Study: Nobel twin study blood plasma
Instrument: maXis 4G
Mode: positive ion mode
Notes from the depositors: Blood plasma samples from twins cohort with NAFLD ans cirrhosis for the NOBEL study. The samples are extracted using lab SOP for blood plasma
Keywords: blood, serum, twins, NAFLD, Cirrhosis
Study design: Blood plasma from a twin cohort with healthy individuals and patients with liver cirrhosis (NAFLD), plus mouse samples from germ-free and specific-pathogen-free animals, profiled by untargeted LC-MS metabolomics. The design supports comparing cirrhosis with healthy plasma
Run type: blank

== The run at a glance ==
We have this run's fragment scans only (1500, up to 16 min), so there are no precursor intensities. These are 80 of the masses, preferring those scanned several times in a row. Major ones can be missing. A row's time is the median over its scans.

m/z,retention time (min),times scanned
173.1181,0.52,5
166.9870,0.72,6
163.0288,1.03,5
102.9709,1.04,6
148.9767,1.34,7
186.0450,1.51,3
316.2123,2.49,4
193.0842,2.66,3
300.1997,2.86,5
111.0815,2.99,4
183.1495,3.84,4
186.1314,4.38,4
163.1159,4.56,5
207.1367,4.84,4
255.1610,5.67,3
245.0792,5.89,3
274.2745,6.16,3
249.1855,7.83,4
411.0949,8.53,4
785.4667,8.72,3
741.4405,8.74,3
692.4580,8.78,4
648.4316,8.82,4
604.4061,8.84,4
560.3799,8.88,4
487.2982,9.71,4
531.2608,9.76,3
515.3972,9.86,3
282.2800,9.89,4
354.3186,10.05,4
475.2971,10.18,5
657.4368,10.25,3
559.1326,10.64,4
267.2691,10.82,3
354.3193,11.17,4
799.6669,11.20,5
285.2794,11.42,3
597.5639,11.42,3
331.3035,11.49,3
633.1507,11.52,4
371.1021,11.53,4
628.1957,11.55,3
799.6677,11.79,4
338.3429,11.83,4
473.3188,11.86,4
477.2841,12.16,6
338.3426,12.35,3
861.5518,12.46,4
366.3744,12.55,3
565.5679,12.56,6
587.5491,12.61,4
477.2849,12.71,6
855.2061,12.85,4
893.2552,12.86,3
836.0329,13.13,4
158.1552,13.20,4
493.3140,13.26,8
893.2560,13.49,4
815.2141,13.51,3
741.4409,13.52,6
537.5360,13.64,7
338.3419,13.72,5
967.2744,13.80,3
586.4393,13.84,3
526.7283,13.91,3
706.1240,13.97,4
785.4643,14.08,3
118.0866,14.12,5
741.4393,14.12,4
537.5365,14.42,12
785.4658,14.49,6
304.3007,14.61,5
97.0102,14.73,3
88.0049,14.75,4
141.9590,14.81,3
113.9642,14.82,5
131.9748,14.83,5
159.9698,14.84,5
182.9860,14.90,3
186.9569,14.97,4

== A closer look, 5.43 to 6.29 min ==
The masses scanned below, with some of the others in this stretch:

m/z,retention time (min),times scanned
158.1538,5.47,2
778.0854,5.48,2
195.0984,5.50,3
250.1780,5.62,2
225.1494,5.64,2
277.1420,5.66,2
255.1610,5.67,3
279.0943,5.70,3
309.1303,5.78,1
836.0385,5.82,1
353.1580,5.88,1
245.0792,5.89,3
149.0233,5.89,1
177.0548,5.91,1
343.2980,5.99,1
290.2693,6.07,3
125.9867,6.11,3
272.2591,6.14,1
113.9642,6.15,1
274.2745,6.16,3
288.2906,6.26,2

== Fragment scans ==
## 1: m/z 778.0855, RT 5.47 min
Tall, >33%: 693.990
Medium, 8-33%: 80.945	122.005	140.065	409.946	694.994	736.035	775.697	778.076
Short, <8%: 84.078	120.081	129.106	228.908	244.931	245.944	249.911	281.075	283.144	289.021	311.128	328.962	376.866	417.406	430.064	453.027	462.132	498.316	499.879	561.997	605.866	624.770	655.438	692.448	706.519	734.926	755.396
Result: Neutral losses: C3H6 to 736.035. Small ions: 120.081 C8H10N+.

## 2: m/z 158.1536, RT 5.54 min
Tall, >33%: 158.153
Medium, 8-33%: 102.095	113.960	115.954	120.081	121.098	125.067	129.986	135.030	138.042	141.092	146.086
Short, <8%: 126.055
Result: Ion formula probably C9H20NO+. This scan alone may not settle the call.

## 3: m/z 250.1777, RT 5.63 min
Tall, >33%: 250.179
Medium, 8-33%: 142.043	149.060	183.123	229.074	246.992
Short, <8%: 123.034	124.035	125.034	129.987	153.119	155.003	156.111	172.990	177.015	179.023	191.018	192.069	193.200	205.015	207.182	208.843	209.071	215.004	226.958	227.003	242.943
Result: The ion is C13H25NNaO2+. Another ion of the same compound would help confirm this.

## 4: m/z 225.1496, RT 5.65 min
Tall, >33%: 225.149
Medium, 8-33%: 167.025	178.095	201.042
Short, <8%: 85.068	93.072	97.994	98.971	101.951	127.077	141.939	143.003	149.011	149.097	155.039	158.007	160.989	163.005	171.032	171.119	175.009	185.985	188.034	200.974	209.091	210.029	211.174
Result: Ion formula probably C13H21O3+. This scan alone may not settle the call.

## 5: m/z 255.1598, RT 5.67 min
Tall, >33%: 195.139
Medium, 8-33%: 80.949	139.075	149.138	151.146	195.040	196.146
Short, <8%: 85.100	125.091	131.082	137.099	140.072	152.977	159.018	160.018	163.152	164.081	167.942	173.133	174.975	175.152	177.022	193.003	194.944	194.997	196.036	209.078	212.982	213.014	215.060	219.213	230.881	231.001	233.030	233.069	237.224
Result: Ion formula probably C14H23O4+. Confidence 0.58.
Peaks: 139.075: C8H11O2+ | 173.133: C13H17+ | 195.139: C12H19O2+

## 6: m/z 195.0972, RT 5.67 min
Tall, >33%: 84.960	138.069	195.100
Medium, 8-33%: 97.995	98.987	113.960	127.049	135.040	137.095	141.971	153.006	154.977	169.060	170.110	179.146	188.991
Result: Unknown.

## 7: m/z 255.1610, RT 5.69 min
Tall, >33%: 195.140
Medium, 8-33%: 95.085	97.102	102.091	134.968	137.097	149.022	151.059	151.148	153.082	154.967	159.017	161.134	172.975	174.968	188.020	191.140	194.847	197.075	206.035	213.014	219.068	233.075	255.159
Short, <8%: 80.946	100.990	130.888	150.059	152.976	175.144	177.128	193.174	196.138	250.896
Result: Neutral losses: C2H4O2 to 195.140. Small ions: 151.148 C11H19+, 97.102 C7H13+, 95.085 C7H11+.

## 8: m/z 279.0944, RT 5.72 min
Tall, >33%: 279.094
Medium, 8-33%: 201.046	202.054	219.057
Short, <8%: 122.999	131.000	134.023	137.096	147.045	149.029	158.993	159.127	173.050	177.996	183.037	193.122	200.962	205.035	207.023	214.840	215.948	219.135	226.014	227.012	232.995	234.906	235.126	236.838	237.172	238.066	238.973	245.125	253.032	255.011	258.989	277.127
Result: Tentatively Triphenylphosphine oxide, O=P(c1ccccc1)(c1ccccc1)c1ccccc1 (C18H15OP, [M+H]+). Confidence 0.61. Likely class: Benzene and substituted derivatives.
Chance of each structure for C18H15OP [M+H]+: Triphenylphosphine oxide, O=P(c1ccccc1)(c1ccccc1)c1ccccc1 61% | something else 39%
Peaks: 122.999: C6H4OP+ | 201.046: C12H10OP+ | 202.054: C12H11OP+• | 279.094: precursor

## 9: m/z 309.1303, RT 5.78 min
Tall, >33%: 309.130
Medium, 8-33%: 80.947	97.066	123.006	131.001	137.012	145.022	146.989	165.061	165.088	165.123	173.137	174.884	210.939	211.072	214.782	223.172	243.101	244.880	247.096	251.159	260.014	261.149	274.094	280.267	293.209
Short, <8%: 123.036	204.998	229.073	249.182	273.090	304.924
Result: Neutral losses: H2O + NH3 to 274.094. Small ions: 165.123 C6H17N2O3+.

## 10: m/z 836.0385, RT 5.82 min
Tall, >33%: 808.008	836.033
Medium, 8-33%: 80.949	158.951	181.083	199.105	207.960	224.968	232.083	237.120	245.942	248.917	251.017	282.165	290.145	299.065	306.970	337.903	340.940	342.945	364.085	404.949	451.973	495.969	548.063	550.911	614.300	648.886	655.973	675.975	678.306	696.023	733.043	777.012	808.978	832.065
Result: Neutral losses: C2H4 to 808.008, C6H12O6 to 655.973.

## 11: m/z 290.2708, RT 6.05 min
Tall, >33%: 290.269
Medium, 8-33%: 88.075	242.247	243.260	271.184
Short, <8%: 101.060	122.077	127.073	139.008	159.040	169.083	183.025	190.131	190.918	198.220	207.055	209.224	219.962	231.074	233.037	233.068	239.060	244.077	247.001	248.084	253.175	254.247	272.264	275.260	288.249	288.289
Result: Ion formula probably C16H36NO3+. This scan alone may not settle the call.

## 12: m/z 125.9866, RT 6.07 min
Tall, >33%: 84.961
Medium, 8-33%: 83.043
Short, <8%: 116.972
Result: Reads as inorganic or metal-containing ion. This scan alone may not settle the call. Confidence 0.71.

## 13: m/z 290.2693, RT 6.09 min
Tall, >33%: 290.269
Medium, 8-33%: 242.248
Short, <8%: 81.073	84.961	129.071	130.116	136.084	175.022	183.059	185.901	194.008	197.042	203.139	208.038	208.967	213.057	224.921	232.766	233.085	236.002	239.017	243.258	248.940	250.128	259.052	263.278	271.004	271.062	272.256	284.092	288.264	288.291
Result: Ion formula probably C16H36NO3+.

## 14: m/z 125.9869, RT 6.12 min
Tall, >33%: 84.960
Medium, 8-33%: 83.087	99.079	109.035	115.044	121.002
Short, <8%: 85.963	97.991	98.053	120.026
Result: Reads as inorganic or metal-containing ion. This scan alone may not settle the call. Confidence 0.60.

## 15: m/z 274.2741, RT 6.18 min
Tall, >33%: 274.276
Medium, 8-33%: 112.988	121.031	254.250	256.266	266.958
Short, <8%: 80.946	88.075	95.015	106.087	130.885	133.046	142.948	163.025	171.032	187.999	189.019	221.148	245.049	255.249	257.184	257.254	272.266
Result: Ion formula probably C16H36NO2+.

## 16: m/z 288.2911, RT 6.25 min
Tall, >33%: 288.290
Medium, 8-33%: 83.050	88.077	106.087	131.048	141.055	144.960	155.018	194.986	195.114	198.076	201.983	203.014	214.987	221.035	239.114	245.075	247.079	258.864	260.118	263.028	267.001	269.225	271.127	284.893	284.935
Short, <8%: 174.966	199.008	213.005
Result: Ion formula probably C17H38NO2+. This scan alone may not settle the call. Some main peaks are unassigned, so the spectrum may be mixed.

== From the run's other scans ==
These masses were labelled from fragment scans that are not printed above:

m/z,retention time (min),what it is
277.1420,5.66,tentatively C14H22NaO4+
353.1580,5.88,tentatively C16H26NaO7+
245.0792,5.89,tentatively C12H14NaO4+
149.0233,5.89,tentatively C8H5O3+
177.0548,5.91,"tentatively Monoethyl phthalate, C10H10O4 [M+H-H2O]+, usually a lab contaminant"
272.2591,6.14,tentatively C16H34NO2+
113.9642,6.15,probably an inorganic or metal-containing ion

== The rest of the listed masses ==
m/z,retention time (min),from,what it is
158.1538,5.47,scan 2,tentatively C9H20NO+
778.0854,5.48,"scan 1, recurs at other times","no label (perhaps background, or a peak's tail)"
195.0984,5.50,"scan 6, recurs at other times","no label (perhaps background, or a peak's tail)"
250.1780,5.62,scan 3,probably C13H25NNaO2+
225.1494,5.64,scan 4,tentatively C13H21O3+
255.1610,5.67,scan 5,tentatively C14H23O4+
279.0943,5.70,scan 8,"tentatively Triphenylphosphine oxide, C18H15OP [M+H]+, usually a lab contaminant"
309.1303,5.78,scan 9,no label
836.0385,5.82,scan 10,no label
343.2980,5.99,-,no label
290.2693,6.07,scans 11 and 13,tentatively C16H36NO3+
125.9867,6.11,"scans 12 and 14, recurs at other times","probably an inorganic or metal-containing ion (perhaps background, or a peak's tail)"
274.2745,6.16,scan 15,tentatively C16H36NO2+
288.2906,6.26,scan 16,tentatively C17H38NO2+ (the spectrum may be mixed)